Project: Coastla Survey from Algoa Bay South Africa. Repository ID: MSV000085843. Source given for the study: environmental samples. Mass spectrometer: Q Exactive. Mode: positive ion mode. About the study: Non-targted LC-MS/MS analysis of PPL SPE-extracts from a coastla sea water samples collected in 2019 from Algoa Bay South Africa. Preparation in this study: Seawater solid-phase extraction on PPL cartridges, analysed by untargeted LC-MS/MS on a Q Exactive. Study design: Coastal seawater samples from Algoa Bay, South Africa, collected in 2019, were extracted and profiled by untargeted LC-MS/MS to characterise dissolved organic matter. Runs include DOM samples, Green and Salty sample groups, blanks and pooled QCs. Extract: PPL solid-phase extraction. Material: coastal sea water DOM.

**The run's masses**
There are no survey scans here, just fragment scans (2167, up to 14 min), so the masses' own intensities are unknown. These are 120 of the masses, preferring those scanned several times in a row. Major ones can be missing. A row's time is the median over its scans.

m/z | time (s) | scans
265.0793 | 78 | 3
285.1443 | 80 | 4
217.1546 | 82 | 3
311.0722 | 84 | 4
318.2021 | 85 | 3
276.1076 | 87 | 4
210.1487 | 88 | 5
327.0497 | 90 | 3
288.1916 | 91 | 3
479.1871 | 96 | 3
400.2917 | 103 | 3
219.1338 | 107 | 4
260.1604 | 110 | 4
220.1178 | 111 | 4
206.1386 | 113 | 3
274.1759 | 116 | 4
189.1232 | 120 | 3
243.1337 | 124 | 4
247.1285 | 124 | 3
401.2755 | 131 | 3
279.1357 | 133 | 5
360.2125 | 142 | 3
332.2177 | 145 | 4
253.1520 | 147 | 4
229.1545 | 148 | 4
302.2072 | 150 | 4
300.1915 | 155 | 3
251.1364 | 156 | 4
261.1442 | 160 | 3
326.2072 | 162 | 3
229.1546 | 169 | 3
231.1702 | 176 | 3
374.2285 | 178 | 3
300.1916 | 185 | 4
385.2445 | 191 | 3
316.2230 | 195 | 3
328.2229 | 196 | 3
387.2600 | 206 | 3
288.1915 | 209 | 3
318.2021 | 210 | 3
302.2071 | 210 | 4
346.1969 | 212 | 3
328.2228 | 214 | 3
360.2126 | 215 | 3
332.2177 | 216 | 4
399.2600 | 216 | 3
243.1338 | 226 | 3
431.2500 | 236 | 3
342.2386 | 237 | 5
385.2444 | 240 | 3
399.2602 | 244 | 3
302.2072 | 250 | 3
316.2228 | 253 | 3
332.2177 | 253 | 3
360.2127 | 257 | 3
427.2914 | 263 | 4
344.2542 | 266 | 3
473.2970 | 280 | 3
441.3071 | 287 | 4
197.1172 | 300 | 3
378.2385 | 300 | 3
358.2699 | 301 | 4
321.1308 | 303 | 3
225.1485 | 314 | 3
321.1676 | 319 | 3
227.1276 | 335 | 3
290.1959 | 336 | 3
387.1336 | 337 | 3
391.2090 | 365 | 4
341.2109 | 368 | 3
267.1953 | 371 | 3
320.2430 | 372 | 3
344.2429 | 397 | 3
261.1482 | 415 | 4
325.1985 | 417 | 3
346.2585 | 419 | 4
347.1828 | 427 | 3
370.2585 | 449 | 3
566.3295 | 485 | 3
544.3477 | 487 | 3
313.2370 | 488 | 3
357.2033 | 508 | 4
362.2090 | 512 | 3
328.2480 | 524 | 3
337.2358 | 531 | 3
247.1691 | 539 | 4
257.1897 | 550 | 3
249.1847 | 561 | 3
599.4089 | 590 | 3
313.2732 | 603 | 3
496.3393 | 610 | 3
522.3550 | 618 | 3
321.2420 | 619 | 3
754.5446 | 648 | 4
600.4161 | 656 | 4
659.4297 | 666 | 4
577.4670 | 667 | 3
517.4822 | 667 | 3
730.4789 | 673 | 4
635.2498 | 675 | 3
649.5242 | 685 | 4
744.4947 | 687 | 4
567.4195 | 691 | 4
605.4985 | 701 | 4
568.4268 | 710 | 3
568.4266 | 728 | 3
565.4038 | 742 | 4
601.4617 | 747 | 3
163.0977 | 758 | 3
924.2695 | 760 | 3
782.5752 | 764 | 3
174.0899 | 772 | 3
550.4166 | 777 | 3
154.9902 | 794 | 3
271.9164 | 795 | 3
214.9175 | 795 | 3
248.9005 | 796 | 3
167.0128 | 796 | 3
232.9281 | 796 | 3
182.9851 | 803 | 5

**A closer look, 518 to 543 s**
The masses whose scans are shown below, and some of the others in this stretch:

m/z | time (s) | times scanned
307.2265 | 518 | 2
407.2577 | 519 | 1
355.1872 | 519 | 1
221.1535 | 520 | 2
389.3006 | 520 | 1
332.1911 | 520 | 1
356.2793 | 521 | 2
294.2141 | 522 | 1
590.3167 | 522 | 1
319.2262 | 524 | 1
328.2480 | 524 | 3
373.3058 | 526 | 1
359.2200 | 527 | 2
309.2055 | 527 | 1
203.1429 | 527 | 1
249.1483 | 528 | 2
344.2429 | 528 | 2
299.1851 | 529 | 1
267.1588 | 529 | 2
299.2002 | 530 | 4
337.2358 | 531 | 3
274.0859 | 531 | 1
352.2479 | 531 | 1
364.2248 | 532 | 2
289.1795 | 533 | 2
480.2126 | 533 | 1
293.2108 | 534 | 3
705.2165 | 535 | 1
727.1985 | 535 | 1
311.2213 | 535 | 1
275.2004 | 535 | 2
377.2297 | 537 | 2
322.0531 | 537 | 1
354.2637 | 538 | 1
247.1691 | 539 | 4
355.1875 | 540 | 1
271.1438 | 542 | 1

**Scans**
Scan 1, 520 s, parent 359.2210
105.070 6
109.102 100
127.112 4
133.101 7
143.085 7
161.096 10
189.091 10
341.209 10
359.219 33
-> Fragments: 189.091 C12H13O2+, 161.096 C11H13O+, 109.102 C8H13+. The ion is C22H31O4+. Estimated probability 1.00.

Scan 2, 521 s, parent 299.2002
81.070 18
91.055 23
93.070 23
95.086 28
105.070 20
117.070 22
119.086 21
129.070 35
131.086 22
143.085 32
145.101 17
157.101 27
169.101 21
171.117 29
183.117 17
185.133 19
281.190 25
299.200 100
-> The ion is C20H27O2+. Estimated probability 1.00.

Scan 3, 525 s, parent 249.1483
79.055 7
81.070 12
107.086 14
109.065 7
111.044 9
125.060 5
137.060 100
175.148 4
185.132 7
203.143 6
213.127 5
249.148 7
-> The ion is C15H21O3+. Estimated probability 1.00.

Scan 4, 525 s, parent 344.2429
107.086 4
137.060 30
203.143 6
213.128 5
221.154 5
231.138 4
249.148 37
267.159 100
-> Fragments: 267.159 C15H23O4+, 249.148 C15H21O3+, 137.060 C8H9O2+. Likely formula C18H30O5 ([M+NH4]+, ion C18H34NO5+). Estimated probability 0.85.

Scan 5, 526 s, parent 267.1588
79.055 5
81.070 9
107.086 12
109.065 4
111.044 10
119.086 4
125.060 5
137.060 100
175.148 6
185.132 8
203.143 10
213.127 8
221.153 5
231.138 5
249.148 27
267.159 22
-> The ion is C15H23O4+. Estimated probability 1.00.

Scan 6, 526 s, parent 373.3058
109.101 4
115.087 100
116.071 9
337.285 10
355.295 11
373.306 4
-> Assigned product ions: 355.295 C20H39N2O3+, 337.285 C20H37N2O2+, 116.071 C5H10NO2+, 115.087 C5H11N2O+, 109.101 C8H13+. Likely formula C20H40N2O4 ([M+H]+, ion C20H41N2O4+). Estimated probability 1.00. Likely class: Carboxylic acids and derivatives.

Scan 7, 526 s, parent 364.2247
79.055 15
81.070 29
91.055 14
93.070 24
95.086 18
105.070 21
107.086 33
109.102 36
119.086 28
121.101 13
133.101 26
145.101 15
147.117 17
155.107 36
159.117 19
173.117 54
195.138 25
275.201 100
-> Assigned ions: 173.117 C9H17O3+, 155.107 C9H15O2+, 109.102 C8H13+, 107.086 C8H11+. Best ion formula, uncertain: C18H35ClNO4+. Estimated probability 0.74.

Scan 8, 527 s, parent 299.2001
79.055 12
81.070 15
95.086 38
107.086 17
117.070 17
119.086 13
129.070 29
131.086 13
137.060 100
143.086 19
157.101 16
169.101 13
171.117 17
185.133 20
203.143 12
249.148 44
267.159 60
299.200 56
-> Fragment formulas: 137.060 C8H9O2+, 129.070 C10H9+, 95.086 C7H11+. The ion is C20H27O2+. Estimated probability 1.00.

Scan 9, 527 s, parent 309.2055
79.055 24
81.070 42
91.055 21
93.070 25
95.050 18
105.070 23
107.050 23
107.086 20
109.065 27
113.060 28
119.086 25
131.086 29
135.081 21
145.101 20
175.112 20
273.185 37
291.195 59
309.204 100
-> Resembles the [M+H-H2O]+ spectrum of FA 18:4+1O (CCC=CCC1C(=O)C=CC1CCCCCCCC(=O)O, m/z 275.2006); the precursor differs by +H2O2. 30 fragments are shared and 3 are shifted. That gives C18H29O4+. The scaffold is a hypothesis.

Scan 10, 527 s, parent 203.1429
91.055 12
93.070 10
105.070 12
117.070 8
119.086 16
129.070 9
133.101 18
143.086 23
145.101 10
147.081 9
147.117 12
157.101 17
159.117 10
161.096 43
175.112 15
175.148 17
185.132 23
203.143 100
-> The ion is C14H19O+. Estimated probability 1.00.

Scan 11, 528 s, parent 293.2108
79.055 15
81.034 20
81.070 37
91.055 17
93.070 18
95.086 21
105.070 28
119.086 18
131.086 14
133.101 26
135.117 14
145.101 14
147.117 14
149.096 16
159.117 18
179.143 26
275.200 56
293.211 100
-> The ion is C18H29O3+. Estimated probability 0.99. Likely class: Fatty Acyls.

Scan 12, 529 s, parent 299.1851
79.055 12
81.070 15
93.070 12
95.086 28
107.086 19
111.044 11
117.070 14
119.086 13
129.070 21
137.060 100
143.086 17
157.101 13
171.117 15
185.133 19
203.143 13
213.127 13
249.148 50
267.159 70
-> Likely formula C16H26O5 ([M+H]+, ion C16H27O5+). Estimated probability 0.93.
Structure candidates for C16H26O5 [M+H]+, most likely first: 9-(2-methoxy-3,4-dimethyl-5-oxofuran-2-yl)nonanoic acid, COC1(CCCCCCCCC(=O)O)OC(=O)C(C)=C1C (in silico) 0.13 | something else 0.87

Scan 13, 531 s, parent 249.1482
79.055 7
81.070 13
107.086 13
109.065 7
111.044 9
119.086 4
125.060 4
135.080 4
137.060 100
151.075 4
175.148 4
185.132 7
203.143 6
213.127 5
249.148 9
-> Fragment formulas: 137.060 C8H9O2+, 111.044 C6H7O2+, 109.065 C7H9O+, 107.086 C8H11+, 81.070 C6H9+, 79.055 C6H7+. The ion is C15H21O3+. Estimated probability 1.00.

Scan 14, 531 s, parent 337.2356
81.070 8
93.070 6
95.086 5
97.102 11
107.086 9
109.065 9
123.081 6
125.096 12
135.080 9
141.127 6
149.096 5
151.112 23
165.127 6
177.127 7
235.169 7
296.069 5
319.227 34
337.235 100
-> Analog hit: FA 18:2;O3 | [M+H-2H2O]+ | delta +44.0262 | +C2H4O. (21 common, 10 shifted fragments) That gives C20H33O4+. The scaffold is a hypothesis.

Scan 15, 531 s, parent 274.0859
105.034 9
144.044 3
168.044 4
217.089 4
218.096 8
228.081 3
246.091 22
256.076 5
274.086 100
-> Likely formula C18H11NO2 ([M+H]+, ion C18H12NO2+). Estimated probability 0.91.
Structure candidates for C18H11NO2 [M+H]+, most likely first: 2-(1H-indol-3-yl)naphthalene-1,4-dione, O=C1C=C(c2c[nH]c3ccccc23)C(=O)c2ccccc21 0.12 | 1-phenyl-9H-carbazole-3,4-dione, O=C1C=C(c2ccccc2)c2[nH]c3ccccc3c2C1=O 0.06 | Quinoline Yellow SS, O=C1c2ccccc2C(=O)C1c1ccc2ccccc2n1 0.05 | O=C1C=C(c2ccccc2)C(=O)c2c1[nH]c1ccccc21 (in silico) 0.05 | something else 0.72

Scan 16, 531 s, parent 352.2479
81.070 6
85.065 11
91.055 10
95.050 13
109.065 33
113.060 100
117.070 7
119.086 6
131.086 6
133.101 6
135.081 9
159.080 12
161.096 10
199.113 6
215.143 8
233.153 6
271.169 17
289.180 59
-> The ion is C20H34NO4+. Estimated probability 1.00.

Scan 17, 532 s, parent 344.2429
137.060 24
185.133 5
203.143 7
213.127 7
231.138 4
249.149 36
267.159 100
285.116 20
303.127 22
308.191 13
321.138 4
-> Assigned ions: 267.159 C15H23O4+, 249.149 C15H21O3+. Likely formula C18H30O5 ([M+NH4]+, ion C18H34NO5+). Estimated probability 0.82.

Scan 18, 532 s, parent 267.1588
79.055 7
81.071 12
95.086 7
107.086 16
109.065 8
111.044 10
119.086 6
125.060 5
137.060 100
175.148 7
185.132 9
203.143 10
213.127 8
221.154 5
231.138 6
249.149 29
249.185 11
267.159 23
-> The ion is C15H23O4+. Estimated probability 1.00.

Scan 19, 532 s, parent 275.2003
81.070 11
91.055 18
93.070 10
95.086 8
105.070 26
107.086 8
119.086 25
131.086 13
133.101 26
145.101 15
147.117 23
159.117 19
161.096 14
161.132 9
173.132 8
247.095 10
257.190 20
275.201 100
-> The ion is C18H27O2+. Estimated probability 1.00. Likely class: Fatty Acyls.

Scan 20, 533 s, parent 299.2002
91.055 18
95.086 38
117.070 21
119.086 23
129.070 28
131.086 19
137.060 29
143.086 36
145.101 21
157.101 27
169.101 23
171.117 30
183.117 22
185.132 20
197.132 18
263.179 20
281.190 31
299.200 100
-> The ion is C20H27O2+. Estimated probability 1.00.

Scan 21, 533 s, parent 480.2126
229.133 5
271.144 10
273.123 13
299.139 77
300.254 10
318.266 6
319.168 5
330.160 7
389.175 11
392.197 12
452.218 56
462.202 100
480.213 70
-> Assigned ions: 462.202 C26H28N3O5+, 452.218 C25H30N3O5+, 299.139 C17H19N2O3+. Likely formula C26H29N3O6 ([M+H]+, ion C26H30N3O6+). Estimated probability 0.94. Likely class: Tetrapyrroles and derivatives.
Structure candidates for C26H29N3O6 [M+H]+, most likely first: C=CC1=C(C)C(=Cc2[nH]c(Cc3[nH]c(C=O)c(C)c3CCC(=O)O)c(CCC(=O)O)c2C)NC1=O 0.12 | C=CC1=C(C)C(=O)NC1=Cc1[nH]c(Cc2[nH]c(C=O)c(C)c2CCC(=O)O)c(CCC(=O)O)c1C 0.06 | something else 0.82

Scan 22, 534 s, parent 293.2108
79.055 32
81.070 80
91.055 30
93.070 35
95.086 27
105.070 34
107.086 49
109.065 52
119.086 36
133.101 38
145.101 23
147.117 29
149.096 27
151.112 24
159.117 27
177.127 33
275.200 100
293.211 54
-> The ion is C18H29O3+. Estimated probability 1.00. Likely class: Fatty Acyls.

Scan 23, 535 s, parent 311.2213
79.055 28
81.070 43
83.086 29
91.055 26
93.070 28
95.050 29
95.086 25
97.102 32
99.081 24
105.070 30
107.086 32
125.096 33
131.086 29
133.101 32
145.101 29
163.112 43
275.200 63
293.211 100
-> The ion is C18H31O4+. Estimated probability 1.00.

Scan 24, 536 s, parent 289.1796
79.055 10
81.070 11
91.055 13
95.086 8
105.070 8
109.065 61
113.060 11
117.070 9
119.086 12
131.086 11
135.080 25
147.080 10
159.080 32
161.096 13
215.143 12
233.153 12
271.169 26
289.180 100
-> The ion is C18H25O3+. Estimated probability 1.00.

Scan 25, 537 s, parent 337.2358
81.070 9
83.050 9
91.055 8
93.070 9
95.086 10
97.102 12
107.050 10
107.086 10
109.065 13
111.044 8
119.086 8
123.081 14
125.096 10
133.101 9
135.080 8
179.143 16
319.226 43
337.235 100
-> Neutral losses: H2O to 319.226. Fragments with one fitting formula: 125.096 C8H13O+, 123.081 C8H11O+, 109.065 C7H9O+, 107.050 C7H7O+, 97.102 C7H13+. No formula scored well. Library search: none.

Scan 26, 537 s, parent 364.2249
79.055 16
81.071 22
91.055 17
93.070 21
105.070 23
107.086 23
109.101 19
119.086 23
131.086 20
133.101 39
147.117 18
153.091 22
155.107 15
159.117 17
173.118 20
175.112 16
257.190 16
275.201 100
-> Best ion formula, uncertain: C18H35ClNO4+. Estimated probability 0.74.

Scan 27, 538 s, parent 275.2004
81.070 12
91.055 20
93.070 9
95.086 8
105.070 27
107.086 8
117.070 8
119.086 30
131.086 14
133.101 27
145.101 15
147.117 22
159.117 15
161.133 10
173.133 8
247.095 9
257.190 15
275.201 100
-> The ion is C18H27O2+. Estimated probability 1.00. Likely class: Fatty Acyls.

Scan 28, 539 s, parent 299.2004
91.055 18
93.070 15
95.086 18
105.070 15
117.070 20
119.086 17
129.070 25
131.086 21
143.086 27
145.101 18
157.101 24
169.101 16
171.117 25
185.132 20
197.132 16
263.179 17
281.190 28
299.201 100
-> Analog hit: FA 20:5;O | [M+H-H2O]+ | delta -2.0157 | -H2. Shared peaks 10, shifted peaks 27. Ion formula C20H27O2+. The formula is firmer than the structure.

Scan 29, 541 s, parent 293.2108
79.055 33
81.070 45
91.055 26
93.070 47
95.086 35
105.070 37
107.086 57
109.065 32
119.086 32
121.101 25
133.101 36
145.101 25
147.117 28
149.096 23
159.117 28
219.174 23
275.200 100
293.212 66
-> Likely formula C18H28O3 ([M+H]+, ion C18H29O3+). Estimated probability 0.84.
Structure candidates for C18H28O3 [M+H]+, most likely first: FA 18:4+1O, CCC=CCC1C(=O)C=CC1CCCCCCCC(=O)O 0.07 | something else 0.93

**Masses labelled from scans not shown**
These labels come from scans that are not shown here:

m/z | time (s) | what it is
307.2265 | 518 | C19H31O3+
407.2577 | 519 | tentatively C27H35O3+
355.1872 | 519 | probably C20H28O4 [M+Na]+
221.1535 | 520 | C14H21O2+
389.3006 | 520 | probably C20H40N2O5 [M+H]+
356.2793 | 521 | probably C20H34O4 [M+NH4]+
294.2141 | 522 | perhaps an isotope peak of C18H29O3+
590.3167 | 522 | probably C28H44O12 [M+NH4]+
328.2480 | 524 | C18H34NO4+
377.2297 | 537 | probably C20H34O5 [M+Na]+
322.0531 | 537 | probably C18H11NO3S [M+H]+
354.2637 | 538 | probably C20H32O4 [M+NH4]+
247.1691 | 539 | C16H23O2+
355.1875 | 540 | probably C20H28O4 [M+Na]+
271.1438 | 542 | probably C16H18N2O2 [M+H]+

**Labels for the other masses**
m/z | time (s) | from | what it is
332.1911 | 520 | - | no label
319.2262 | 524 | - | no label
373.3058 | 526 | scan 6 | probably C20H40N2O4 [M+H]+
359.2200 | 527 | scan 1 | C22H31O4+
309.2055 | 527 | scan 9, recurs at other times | C18H29O4+ (perhaps background, or a peak's tail)
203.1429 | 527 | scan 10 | C14H19O+
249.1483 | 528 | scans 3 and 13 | C15H21O3+
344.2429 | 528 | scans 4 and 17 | probably C18H30O5 [M+NH4]+
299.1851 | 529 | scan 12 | probably C16H26O5 [M+H]+
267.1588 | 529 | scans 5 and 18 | C15H23O4+
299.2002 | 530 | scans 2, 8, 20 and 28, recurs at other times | C20H27O2+ (perhaps background, or a peak's tail)
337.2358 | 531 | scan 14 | C20H33O4+
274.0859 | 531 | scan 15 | probably C18H11NO2 [M+H]+
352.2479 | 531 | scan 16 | C20H34NO4+
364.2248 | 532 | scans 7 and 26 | tentatively C18H35ClNO4+
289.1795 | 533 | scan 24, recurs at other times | C18H25O3+ (perhaps background, or a peak's tail)
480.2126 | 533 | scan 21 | probably C26H29N3O6 [M+H]+
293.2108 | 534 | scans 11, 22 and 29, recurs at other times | probably C18H28O3 [M+H]+ (perhaps background, or a peak's tail)
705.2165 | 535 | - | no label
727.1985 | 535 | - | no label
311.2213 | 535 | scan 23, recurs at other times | C18H31O4+ (perhaps background, or a peak's tail)
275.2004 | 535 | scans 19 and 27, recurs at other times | C18H27O2+ (perhaps background, or a peak's tail)